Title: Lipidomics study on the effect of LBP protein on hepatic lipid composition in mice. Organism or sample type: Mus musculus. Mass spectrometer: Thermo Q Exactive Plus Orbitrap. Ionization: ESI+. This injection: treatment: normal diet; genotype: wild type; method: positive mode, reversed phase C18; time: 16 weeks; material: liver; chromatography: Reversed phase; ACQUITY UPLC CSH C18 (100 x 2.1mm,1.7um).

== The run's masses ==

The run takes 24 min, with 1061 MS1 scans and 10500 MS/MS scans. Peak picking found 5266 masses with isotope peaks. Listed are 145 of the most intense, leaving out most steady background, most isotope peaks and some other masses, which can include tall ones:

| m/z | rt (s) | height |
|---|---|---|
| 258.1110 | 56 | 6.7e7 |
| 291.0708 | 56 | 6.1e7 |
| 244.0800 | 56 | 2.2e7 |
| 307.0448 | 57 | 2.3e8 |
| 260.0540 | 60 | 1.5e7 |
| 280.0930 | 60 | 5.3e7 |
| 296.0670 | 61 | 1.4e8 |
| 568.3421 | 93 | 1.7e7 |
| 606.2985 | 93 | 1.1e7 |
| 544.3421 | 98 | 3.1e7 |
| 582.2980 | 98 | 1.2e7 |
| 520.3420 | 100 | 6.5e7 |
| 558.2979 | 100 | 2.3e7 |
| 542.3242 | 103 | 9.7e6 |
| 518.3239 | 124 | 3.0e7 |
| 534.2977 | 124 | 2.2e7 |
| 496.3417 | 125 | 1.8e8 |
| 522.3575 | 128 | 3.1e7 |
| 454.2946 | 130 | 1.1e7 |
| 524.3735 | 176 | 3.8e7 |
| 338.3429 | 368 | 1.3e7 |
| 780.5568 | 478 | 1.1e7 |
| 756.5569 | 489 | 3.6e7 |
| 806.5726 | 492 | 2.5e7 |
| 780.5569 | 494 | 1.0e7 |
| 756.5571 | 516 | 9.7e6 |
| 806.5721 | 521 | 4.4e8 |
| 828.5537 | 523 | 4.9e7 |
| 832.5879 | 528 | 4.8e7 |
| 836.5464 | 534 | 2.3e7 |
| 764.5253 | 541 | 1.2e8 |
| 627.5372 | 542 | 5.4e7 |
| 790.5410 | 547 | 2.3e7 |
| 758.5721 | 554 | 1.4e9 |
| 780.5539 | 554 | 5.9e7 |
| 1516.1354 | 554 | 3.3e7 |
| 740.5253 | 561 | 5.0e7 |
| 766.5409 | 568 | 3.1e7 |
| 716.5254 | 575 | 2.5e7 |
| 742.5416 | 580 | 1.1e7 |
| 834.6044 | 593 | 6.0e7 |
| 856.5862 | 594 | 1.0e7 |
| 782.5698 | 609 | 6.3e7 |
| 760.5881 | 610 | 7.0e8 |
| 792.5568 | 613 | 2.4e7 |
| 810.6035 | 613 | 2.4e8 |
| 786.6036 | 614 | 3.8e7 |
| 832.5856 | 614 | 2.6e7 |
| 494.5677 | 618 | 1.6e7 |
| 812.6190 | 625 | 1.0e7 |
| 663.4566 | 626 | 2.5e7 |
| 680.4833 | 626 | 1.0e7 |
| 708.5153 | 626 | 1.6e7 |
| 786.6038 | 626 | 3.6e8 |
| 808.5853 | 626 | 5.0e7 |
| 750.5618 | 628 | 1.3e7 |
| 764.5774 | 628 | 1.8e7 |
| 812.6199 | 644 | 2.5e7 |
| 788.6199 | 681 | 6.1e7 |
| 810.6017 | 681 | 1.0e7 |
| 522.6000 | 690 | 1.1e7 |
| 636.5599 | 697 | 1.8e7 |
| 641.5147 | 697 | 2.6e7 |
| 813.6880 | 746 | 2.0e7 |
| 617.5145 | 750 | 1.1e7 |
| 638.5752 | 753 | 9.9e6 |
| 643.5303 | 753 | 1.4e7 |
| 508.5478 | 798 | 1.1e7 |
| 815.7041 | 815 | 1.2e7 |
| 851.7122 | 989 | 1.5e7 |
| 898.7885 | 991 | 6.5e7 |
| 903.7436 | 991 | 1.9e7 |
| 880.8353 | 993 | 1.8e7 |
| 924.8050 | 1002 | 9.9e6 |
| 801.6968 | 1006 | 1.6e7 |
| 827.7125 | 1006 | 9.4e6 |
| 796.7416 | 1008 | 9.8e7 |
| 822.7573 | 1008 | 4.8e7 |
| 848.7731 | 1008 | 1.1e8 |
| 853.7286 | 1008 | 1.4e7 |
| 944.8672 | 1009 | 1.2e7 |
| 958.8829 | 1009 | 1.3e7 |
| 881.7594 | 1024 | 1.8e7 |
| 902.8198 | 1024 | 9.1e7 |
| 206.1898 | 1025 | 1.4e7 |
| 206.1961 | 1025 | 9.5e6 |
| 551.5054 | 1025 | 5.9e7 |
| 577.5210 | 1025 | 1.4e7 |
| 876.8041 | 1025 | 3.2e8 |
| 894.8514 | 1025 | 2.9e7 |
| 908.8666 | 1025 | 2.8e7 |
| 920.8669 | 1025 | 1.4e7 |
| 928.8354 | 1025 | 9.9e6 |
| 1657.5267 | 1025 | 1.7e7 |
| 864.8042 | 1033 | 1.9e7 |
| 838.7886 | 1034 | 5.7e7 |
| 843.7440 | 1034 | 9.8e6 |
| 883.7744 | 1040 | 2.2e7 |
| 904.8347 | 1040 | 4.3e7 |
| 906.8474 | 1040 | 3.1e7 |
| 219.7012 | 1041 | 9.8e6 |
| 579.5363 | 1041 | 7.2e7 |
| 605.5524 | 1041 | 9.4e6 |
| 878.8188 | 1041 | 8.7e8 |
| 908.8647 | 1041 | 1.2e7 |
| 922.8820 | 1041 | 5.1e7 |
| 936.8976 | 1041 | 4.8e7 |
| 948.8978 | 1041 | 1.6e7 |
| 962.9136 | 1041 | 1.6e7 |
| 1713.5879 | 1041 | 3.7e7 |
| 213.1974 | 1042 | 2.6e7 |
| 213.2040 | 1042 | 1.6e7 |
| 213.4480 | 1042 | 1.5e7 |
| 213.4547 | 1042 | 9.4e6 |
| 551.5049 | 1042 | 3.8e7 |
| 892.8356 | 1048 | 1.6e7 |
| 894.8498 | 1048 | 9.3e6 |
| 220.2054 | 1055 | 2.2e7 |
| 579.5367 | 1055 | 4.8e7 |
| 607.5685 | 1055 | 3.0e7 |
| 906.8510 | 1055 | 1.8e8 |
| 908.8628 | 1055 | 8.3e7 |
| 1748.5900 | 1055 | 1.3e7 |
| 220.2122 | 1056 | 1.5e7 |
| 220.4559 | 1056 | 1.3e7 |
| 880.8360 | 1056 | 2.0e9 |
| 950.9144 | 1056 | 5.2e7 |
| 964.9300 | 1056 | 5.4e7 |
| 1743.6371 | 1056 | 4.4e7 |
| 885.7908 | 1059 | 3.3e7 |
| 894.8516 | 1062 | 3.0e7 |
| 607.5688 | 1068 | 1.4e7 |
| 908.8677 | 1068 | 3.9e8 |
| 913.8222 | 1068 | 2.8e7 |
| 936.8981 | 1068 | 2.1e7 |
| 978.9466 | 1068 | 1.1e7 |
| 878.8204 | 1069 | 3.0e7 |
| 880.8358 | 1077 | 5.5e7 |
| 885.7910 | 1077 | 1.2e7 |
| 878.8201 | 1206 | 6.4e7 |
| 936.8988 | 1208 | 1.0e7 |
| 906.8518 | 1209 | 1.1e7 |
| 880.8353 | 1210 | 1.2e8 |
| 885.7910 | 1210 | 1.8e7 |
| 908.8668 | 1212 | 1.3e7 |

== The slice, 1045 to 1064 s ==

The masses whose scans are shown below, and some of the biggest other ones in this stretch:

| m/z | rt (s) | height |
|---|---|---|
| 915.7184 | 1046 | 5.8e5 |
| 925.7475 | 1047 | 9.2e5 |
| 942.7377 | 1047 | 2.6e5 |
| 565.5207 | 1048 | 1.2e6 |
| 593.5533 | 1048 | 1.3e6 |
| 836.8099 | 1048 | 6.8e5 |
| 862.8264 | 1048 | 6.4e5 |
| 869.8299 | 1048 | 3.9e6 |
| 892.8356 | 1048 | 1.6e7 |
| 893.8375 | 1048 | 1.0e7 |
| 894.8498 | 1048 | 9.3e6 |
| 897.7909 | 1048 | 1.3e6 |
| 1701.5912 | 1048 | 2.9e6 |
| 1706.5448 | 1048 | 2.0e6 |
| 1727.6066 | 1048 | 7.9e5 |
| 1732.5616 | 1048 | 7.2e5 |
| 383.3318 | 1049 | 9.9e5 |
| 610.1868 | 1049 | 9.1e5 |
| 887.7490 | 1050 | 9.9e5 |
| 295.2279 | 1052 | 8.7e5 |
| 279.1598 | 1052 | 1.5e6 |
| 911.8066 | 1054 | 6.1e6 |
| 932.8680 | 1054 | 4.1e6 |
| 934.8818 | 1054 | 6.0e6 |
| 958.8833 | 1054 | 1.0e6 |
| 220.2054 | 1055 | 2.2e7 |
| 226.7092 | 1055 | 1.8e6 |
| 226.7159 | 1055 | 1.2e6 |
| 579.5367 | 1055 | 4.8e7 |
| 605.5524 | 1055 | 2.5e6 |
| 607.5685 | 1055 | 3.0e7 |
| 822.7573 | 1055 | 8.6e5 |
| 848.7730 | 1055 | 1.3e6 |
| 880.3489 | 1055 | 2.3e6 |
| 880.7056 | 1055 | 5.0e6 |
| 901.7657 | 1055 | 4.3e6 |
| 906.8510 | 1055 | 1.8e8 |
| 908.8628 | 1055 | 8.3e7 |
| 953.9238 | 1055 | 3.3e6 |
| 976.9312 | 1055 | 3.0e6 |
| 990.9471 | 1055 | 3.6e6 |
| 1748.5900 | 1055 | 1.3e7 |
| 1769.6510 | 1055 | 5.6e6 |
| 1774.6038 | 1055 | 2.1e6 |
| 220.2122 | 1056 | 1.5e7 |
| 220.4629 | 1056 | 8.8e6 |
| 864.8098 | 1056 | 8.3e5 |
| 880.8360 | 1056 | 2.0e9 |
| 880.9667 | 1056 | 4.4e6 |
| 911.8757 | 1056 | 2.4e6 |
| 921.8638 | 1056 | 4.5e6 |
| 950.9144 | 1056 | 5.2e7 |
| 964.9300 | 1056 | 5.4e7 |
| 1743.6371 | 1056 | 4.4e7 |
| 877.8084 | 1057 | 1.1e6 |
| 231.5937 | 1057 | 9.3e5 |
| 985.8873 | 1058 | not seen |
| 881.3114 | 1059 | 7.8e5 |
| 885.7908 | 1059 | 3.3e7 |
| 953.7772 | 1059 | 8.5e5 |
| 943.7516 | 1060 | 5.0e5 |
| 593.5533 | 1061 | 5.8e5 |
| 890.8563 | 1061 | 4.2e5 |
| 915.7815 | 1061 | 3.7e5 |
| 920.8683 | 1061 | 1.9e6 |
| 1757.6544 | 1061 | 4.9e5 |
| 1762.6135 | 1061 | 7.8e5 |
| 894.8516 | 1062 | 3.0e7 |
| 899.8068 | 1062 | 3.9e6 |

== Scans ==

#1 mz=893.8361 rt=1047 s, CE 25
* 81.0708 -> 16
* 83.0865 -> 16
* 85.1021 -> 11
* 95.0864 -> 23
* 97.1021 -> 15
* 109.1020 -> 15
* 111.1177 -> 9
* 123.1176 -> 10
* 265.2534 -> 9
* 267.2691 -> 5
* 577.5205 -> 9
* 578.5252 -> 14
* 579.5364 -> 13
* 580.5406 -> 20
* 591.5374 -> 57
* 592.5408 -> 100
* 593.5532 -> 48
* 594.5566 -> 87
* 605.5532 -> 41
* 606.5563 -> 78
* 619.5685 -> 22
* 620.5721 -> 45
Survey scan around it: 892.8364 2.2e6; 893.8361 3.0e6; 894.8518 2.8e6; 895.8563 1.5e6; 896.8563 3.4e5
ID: The ion is C56H110NO6+. The selected precursor is its M+1 isotope peak.

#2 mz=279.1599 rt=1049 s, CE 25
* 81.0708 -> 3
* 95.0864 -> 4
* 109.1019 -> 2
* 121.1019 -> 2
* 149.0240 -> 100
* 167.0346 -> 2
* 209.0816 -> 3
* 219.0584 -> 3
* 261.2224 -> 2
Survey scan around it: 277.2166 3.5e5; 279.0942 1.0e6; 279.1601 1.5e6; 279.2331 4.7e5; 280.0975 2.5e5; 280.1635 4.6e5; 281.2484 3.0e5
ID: C16H23O4+; most likely C16H22O4 as [M+H]+. No structure assigned. Estimated probability 0.98. Likely class: Benzene and substituted derivatives. The spectrum may be mixed.
Annotated peaks: 149.0240 = C8H5O3+; 95.0864 = C7H11+

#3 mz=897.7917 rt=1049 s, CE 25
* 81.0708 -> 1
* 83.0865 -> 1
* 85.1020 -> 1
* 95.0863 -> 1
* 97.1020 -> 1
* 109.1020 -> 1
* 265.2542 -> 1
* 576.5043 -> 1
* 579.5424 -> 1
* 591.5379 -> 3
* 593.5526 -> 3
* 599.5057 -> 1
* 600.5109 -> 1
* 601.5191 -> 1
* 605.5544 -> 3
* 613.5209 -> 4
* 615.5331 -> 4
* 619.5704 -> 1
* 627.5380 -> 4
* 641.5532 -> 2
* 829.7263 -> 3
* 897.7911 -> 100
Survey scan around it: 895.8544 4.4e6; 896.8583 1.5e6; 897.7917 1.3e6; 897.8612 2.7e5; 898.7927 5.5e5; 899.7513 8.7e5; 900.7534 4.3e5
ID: C56H106NaO6+; most likely C56H106O6 as [M+Na]+. No structure assigned. Estimated probability 0.96.
Annotated peaks: 897.7911 = C56H106NaO6+ precursor; 641.5532 = C40H74NaO4+; 627.5380 = C39H72NaO4+; 613.5209 = C38H70NaO4+; 599.5057 = C37H68NaO4+; 593.5526 = C36H74NaO4+; 265.2542 = C18H33O+; 109.1020 = C8H13+; 97.1020 = C7H13+; 95.0863 = C7H11+; 85.1020 = C6H13+; 83.0865 = C6H11+; 81.0708 = C6H9+

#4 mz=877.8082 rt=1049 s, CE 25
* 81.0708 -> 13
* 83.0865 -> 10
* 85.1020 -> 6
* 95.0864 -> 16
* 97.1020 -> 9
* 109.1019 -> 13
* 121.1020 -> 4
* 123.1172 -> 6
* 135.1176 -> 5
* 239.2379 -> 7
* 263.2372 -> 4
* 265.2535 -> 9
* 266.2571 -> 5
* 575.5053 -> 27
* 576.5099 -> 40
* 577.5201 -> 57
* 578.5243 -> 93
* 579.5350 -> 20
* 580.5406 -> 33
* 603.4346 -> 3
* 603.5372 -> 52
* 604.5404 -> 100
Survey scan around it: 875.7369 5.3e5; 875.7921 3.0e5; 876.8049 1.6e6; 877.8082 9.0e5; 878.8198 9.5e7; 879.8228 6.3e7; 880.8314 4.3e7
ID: The ion is C55H106NO6+. The selected precursor is its M+1 isotope peak.

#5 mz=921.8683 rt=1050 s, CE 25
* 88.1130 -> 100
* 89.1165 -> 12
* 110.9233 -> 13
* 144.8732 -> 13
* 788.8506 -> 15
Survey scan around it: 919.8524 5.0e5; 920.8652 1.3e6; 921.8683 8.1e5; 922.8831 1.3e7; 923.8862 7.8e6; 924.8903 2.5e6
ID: Tentative composition C58H114NO6+. The selected precursor is its M+1 isotope peak. Estimated probability 0.84.

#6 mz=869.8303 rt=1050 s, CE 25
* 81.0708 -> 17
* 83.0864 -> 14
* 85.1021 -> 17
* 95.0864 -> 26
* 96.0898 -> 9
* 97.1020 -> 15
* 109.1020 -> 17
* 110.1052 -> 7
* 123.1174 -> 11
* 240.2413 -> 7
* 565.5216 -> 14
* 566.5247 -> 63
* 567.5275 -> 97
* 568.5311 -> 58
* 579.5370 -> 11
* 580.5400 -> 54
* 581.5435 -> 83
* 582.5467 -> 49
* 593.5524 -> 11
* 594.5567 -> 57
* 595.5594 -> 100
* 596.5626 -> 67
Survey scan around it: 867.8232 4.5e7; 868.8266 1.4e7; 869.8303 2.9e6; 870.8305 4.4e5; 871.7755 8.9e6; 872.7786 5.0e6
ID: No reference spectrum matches. No confident formula. Low-mass fragments fit 123.1174 C9H15+, 109.1020 C8H13+, 97.1020 C7H13+, 95.0864 C7H11+, 85.1021 C6H13+, 83.0864 C6H11+, 81.0708 C6H9+.

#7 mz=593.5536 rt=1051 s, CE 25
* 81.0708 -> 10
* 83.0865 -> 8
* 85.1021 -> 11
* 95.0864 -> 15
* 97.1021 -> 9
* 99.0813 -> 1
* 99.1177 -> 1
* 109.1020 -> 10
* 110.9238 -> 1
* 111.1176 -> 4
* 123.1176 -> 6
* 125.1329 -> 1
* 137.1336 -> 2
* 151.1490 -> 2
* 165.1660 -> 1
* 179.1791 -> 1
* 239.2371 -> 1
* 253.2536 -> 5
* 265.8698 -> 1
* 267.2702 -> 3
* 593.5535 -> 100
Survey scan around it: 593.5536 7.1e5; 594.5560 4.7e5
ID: Comes out with scan 3, which has this ion among its fragments, so it may be a piece formed before the scan. Going by this scan only: Tentative composition C38H73O4+.
Annotated peaks: 593.5535 = C38H73O4+ precursor; 267.2702 = C18H35O+; 165.1660 = C12H21+; 151.1490 = C11H19+; 137.1336 = C10H17+; 125.1329 = C9H17+; 123.1176 = C9H15+; 111.1176 = C8H15+; 109.1020 = C8H13+; 99.1177 = C7H15+; 99.0813 = C6H11O+; 97.1021 = C7H13+; 95.0864 = C7H11+; 85.1021 = C6H13+; 83.0865 = C6H11+; 81.0708 = C6H9+

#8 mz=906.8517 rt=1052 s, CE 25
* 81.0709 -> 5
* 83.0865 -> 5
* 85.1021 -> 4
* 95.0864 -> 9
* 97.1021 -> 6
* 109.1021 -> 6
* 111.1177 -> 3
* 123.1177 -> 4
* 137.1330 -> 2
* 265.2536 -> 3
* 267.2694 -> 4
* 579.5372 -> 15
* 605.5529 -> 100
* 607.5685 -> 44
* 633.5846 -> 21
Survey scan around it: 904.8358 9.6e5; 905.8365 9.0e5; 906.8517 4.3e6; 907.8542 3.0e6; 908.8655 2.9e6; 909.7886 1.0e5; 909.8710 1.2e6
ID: [M+NH4]+ of TG 54:1, C57H108O6 (rule-based lipid annotation).
Annotated peaks: 633.5846 = C41H77O4+; 579.5372 = C37H71O4+; 109.1021 = C8H13+; 97.1021 = C7H13+; 95.0864 = C7H11+; 83.0865 = C6H11+; 81.0709 = C6H9+

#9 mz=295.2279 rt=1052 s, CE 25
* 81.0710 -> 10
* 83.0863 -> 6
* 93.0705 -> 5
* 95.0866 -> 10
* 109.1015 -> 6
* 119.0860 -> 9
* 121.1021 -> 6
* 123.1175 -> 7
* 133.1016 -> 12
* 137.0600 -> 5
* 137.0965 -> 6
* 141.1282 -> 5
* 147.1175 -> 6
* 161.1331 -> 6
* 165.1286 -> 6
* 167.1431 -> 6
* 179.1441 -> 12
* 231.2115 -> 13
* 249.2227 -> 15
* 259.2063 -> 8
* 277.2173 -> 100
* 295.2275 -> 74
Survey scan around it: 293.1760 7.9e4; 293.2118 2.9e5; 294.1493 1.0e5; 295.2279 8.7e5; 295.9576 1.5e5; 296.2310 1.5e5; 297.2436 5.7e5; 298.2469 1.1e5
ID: C18H31O3+; most likely C18H30O3 as [M+H]+. No structure assigned.

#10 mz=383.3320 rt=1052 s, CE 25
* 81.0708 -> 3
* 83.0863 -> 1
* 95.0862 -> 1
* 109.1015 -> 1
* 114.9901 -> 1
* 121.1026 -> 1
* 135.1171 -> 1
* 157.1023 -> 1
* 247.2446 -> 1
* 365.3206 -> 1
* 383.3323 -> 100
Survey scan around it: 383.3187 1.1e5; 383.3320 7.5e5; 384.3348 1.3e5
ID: C27H43O+; most likely C27H42O as [M+H]+. No structure assigned. Estimated probability 0.79.
Annotated peaks: 383.3323 = C27H43O+ precursor; 247.2446 = C18H31+; 157.1023 = C12H13+; 135.1171 = C10H15+; 121.1026 = C9H13+; 109.1015 = C8H13+; 95.0862 = C7H11+; 83.0863 = C6H11+; 81.0708 = C6H9+
Structure candidates, most likely first: 3,5-cholestadien-7-one, CC(C)CCCC(C)C1CCC2C3C(=O)C=C4C=CCCC4(C)C3CCC12C as [M+H]+, p=51%; CC(C)CCCC(C)C1CCC2C3=CC=C4CC(=O)CCC4(C)C3CCC21C as [M+H]+, p=13%; 7-Oxocholesterol, CC(C)CCCC(C)C1CCC2C3C(=O)C=C4CC(O)CCC4(C)C3CCC12C as [M+H-H2O]+, p=4%; CC(C)CCCC(C)C1CCC2C3C(C=O)=C4C=CCCC4(C)C3CCC12C as [M+H]+, p=4%; none of these, p=28%

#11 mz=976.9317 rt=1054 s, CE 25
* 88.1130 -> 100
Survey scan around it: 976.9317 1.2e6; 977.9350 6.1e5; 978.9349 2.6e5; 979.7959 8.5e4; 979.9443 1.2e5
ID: Tentative composition C62H122NO6+. A better scan would help confirm this. Estimated probability 0.80.

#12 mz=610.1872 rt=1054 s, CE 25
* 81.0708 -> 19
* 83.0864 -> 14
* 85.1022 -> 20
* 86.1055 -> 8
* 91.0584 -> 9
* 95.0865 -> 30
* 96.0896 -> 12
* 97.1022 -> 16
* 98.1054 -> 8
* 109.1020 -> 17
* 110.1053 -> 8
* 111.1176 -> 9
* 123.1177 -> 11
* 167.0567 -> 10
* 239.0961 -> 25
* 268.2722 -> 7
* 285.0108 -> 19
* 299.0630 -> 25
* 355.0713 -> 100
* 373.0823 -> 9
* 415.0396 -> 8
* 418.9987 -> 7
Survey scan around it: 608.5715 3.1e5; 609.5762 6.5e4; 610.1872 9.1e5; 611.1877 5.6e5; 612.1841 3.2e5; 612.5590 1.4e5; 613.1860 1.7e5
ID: Reads as siloxane background ion. A better scan would help confirm this. Estimated probability 0.93.

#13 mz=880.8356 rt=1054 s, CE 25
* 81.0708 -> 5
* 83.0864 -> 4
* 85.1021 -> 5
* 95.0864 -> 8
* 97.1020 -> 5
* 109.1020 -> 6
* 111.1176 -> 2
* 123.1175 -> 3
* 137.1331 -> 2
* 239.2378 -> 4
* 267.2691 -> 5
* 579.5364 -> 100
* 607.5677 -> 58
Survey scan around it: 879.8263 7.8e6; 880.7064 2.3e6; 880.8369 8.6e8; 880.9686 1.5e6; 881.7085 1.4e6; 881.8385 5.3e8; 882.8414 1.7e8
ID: Lipid: TG 52:0 (C55H106O6, [M+NH4]+). Only the total of carbons and double bonds is known.
Annotated peaks: 109.1020 = C8H13+; 97.1020 = C7H13+; 95.0864 = C7H11+; 85.1021 = C6H13+; 83.0864 = C6H11+; 81.0708 = C6H9+

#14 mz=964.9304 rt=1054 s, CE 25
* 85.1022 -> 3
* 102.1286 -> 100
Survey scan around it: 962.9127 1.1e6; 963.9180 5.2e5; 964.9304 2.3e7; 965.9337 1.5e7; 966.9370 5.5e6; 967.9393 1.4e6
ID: Tentative composition C61H122NO6+. A better scan would help confirm this. Estimated probability 0.84.

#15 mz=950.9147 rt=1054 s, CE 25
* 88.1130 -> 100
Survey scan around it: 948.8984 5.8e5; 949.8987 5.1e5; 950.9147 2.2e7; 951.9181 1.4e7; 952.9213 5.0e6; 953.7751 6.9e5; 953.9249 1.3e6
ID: Tentative composition C60H120NO6+. A better scan would help confirm this. Estimated probability 0.80.

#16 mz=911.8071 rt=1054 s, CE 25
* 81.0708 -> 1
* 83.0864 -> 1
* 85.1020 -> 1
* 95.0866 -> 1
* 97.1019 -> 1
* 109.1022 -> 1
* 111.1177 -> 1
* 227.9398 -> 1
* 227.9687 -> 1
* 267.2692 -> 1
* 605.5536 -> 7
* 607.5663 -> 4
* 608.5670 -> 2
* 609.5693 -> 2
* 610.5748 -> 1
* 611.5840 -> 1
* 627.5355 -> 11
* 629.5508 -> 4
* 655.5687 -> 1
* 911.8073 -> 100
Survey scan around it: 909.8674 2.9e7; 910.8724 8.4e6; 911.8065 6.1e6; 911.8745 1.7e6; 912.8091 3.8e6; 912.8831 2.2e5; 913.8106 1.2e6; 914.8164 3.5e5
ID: Appears at about the same time as scan 8, and together they fit one molecule, C57H108O6, as [M+NH4]+ there and [M+Na]+ here. The ion is then C57H108NaO6+.
Annotated peaks: 911.8073 = C57H108NaO6+ precursor; 655.5687 = C41H76NaO4+; 629.5508 = C39H74NaO4+; 627.5355 = C39H72NaO4+; 607.5663 = C37H76NaO4+; 111.1177 = C8H15+; 109.1022 = C8H13+; 97.1019 = C7H13+; 95.0866 = C7H11+; 85.1020 = C6H13+; 83.0864 = C6H11+; 81.0708 = C6H9+

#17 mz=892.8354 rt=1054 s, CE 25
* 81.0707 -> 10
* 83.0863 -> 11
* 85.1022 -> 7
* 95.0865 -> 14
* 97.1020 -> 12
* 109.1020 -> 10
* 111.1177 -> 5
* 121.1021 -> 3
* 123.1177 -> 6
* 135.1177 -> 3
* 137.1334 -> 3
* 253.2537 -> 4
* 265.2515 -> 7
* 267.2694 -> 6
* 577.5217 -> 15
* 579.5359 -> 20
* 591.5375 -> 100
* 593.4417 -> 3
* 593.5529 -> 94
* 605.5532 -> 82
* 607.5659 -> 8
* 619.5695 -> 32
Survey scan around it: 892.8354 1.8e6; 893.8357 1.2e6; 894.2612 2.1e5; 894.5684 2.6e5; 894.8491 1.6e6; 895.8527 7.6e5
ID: Elutes with scan 3, and together they fit one molecule, C56H106O6, as [M+Na]+ there and [M+NH4]+ here. Level 3: TG 53:1 | C56H106O6 | [M+NH4]+. Sum composition; the individual chains are not resolved.
Annotated peaks: 619.5695 = C40H75O4+; 605.5532 = C39H73O4+; 593.5529 = C38H73O4+; 591.5375 = C38H71O4+; 577.5217 = C37H69O4+; 267.2694 = C18H35O+; 253.2537 = C17H33O+; 123.1177 = C9H15+; 111.1177 = C8H15+; 109.1020 = C8H13+; 97.1020 = C7H13+; 95.0865 = C7H11+; 85.1022 = C6H13+; 83.0863 = C6H11+; 81.0707 = C6H9+

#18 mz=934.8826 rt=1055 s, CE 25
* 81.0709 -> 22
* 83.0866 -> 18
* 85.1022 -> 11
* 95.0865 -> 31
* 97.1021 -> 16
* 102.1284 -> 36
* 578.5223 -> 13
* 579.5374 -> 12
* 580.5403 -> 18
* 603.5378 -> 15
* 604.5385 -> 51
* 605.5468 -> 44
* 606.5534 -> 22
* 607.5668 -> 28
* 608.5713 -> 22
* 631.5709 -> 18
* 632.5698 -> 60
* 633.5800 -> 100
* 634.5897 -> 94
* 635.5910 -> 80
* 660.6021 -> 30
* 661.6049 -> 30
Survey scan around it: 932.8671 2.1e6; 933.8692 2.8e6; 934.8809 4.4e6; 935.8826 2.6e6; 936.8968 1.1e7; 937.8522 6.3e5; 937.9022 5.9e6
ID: The ion is C59H116NO6+.

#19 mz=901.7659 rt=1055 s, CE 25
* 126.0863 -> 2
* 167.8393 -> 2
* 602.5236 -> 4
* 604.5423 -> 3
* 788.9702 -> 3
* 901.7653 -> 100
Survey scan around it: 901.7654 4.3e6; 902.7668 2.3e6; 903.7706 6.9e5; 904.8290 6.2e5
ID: Comes out with scan 13, and together they fit one molecule, C55H106O6, as [M+NH4]+ there and [M+K]+ here. That would make the ion C55H106KO6+.

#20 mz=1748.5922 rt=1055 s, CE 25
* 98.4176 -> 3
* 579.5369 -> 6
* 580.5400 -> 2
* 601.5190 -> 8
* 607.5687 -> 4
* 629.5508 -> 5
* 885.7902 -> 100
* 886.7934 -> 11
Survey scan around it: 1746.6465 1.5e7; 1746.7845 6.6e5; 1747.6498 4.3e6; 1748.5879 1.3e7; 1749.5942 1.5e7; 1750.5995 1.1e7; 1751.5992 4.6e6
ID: Elutes with scan 13, and the two masses fit one molecule, C55H106O6, as [M+NH4]+ there and [2M+Na]+ here. That would make the ion C110H212NaO12+.

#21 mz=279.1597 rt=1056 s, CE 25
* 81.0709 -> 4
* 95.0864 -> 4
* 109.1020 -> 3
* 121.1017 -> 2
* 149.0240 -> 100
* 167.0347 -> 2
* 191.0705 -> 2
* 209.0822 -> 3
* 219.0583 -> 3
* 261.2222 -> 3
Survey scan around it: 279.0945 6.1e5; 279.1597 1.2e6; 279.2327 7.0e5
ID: C16H23O4+; most likely C16H22O4 as [M+H]+. No structure assigned. Estimated probability 0.98. The spectrum may be mixed.
Annotated peaks: 149.0240 = C8H5O3+

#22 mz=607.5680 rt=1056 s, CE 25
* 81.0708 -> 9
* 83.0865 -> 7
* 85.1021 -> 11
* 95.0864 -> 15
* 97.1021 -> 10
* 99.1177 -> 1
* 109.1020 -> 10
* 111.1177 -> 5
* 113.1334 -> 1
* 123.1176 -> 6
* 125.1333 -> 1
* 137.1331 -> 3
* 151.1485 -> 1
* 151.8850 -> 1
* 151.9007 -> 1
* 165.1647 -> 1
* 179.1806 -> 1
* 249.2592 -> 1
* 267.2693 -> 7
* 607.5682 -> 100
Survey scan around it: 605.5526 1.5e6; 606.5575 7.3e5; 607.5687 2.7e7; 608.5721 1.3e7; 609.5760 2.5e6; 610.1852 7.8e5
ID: The ion is C39H75O4+. Estimated probability 1.00.
Annotated peaks: 607.5682 = C39H75O4+ precursor; 249.2592 = C18H33+; 179.1806 = C13H23+; 151.1485 = C11H19+; 137.1331 = C10H17+; 125.1333 = C9H17+; 123.1176 = C9H15+; 113.1334 = C8H17+; 111.1177 = C8H15+; 109.1020 = C8H13+; 99.1177 = C7H15+; 97.1021 = C7H13+; 95.0864 = C7H11+; 85.1021 = C6H13+; 83.0865 = C6H11+; 81.0708 = C6H9+

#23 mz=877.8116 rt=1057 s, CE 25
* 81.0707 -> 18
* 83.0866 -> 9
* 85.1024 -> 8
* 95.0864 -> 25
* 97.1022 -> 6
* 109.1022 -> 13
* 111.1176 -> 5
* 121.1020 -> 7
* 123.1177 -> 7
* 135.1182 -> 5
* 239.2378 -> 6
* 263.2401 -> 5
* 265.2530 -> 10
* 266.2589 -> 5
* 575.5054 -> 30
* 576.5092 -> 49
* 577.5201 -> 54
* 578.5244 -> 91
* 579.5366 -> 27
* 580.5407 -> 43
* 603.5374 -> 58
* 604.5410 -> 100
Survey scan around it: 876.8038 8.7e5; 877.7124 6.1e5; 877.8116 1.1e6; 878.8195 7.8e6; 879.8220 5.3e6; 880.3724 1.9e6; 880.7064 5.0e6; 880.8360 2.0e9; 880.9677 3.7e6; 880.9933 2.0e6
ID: Tentative composition C55H106NO6+. The selected precursor is its M+1 isotope peak.

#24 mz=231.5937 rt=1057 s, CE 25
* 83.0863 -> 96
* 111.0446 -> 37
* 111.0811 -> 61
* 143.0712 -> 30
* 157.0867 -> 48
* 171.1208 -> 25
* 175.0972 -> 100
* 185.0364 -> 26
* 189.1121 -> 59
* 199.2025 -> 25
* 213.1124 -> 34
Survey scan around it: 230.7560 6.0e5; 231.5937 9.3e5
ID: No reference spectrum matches. No confident formula.

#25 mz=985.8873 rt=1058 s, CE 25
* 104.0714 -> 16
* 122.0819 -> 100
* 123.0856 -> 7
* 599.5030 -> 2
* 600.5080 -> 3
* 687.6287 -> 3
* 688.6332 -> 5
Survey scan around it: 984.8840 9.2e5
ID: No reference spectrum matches. No confident formula. Low-mass fragments fit 122.0819 C4H12NO3+, 104.0714 C4H10NO2+.

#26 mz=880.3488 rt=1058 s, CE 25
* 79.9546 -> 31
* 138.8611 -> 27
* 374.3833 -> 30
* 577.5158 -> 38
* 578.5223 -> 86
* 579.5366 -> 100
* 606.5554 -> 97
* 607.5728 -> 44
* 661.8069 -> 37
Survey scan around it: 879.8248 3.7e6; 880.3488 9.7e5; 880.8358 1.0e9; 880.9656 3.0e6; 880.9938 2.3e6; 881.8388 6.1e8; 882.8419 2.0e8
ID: Reads as multiply charged ion. This ion alone may not settle the call. Estimated probability 0.90. The spectrum may be mixed.

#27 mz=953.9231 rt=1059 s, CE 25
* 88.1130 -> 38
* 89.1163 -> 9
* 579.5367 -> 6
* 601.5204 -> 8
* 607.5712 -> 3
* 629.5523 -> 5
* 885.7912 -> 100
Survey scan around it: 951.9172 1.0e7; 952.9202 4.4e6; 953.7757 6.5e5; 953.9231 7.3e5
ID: Tentative composition C59H121N2O6+. This ion alone may not settle the call. Much of the strong signal is not assigned to this ion.

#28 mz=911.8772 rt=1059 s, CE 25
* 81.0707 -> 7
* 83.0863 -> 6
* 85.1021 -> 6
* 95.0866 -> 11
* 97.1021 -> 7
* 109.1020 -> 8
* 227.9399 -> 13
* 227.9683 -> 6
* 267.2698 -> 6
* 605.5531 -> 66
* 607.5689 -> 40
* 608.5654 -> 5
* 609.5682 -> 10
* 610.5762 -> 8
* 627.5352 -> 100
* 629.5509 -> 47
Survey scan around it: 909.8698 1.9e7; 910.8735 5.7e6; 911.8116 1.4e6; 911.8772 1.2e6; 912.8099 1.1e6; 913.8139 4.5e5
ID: Tentative composition C56H115N2O6+. This ion alone may not settle the call. The spectrum may be mixed.

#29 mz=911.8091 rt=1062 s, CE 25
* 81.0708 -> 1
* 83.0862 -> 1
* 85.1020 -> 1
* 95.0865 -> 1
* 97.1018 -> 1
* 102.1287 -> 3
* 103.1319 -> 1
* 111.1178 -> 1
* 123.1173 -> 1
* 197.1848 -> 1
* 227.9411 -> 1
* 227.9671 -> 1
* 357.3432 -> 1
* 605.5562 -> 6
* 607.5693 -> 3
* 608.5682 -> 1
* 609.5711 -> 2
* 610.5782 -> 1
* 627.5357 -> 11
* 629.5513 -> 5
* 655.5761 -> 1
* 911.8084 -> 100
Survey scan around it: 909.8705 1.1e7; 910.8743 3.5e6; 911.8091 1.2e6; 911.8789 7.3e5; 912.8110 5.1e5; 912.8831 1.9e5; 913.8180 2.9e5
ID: Appears at about the same time as scan 8, and together they fit one molecule, C57H108O6, as [M+NH4]+ there and [M+Na]+ here. So this ion is probably C57H108NaO6+.
Annotated peaks: 911.8084 = C57H108NaO6+ precursor; 629.5513 = C39H74NaO4+; 627.5357 = C39H72NaO4+; 605.5562 = C39H73O4+; 123.1173 = C9H15+; 111.1178 = C8H15+; 97.1018 = C7H13+; 95.0865 = C7H11+; 85.1020 = C6H13+; 83.0862 = C6H11+; 81.0708 = C6H9+

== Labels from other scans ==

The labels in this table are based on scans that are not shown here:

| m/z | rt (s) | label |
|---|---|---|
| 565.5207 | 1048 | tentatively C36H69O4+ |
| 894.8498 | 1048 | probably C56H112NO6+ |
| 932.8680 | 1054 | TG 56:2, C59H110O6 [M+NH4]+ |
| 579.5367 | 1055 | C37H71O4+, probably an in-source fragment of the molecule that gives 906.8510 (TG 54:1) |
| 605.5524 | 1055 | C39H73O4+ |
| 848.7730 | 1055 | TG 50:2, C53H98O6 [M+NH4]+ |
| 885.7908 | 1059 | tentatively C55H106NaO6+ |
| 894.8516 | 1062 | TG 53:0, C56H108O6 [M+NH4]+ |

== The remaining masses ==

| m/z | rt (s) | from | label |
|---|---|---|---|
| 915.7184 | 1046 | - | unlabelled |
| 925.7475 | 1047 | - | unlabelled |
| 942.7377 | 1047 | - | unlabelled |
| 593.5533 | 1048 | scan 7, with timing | C38H73O4+, probably an in-source fragment of the molecule that gives 892.8356 (TG 53:1) |
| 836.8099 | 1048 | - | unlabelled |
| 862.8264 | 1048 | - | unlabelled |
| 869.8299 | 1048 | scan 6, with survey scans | probably an isotope peak of 866.8199 |
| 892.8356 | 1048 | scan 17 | TG 53:1, C56H106O6 [M+NH4]+ |
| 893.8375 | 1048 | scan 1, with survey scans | probably an isotope peak of 892.8356 |
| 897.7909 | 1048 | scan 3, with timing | probably [M+Na]+ of the molecule that gives 892.8356 (TG 53:1) |
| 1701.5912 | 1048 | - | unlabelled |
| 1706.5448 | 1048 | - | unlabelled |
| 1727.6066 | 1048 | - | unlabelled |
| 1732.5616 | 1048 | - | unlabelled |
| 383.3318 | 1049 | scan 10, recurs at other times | probably C27H42O [M+H]+ (perhaps background, or a peak's tail) |
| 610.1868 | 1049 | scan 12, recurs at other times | probably a siloxane background ion (perhaps background, or a peak's tail) |
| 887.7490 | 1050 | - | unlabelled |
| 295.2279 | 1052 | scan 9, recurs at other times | probably C18H30O3 [M+H]+ (perhaps background, or a peak's tail) |
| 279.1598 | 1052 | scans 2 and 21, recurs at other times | probably C16H22O4 [M+H]+ (the spectrum may be mixed) (perhaps background, or a peak's tail) |
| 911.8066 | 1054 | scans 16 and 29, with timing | probably [M+Na]+ of the molecule that gives 906.8510 (TG 54:1) |
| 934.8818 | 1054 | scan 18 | probably C59H116NO6+ |
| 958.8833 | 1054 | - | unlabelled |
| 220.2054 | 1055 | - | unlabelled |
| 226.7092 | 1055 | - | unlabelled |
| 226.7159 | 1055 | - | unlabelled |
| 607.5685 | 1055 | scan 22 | C39H75O4+ |
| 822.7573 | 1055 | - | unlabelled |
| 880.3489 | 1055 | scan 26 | probably a multiply charged ion |
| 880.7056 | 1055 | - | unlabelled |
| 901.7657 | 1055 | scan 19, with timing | probably [M+K]+ of the molecule that gives 880.8360 (TG 52:0) |
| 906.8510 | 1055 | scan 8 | TG 54:1, C57H108O6 [M+NH4]+ |
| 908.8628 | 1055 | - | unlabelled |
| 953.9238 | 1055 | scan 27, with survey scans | probably an isotope peak of 950.9144, and not the ion that its scan alone suggests |
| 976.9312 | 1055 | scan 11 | tentatively C62H122NO6+ |
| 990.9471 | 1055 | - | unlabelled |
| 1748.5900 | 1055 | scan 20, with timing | probably [2M+Na]+ of the molecule that gives 880.8360 (TG 52:0) |
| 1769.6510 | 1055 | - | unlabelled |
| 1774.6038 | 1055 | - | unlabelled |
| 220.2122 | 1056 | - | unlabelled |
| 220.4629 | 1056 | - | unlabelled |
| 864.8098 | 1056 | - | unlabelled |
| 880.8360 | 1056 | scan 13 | TG 52:0, C55H106O6 [M+NH4]+ |
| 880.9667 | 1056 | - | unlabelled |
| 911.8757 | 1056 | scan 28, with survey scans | probably an isotope peak of 908.8628, and not the ion that its scan alone suggests |
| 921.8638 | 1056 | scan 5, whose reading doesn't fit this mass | unlabelled |
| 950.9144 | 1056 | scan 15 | tentatively C60H120NO6+ |
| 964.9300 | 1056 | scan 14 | tentatively C61H122NO6+ |
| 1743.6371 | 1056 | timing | probably [2M+NH4]+ of the molecule that gives 880.8360 (TG 52:0) |
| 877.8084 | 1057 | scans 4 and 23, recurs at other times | perhaps an isotope peak of C55H106NO6+ (perhaps background, or a peak's tail) |
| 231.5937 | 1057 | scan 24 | unlabelled |
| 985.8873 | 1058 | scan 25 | unlabelled |
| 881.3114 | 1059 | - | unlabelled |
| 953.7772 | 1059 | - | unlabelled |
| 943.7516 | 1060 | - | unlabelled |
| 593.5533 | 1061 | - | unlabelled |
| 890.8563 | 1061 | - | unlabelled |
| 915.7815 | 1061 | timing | probably [M+K]+ of the molecule that gives 894.8516 (TG 53:0) |
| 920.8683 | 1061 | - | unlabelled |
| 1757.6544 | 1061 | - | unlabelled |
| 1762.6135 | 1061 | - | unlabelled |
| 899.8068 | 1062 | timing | probably [M+Na]+ of the molecule that gives 894.8516 (TG 53:0) |

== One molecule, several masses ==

- At 1048 s, 3 masses probably come from one molecule, TG 53:1 (C56H106O6): 892.8356 [M+NH4]+, 897.7909 [M+Na]+ and 593.5533 fragment.
- At 1055 s, 3 masses probably come from one molecule, TG 54:1 (C57H108O6): 906.8510 [M+NH4]+, 911.8066 [M+Na]+ and 579.5367 fragment.
- At 1056 s, 4 masses probably come from one molecule, TG 52:0 (C55H106O6): 880.8360 [M+NH4]+, 901.7657 [M+K]+, 1748.5900 [2M+Na]+ and 1743.6371 [2M+NH4]+.
- At 1062 s, 3 masses probably come from one molecule, TG 53:0 (C56H108O6): 894.8516 [M+NH4]+, 899.8068 [M+Na]+ and 915.7815 [M+K]+.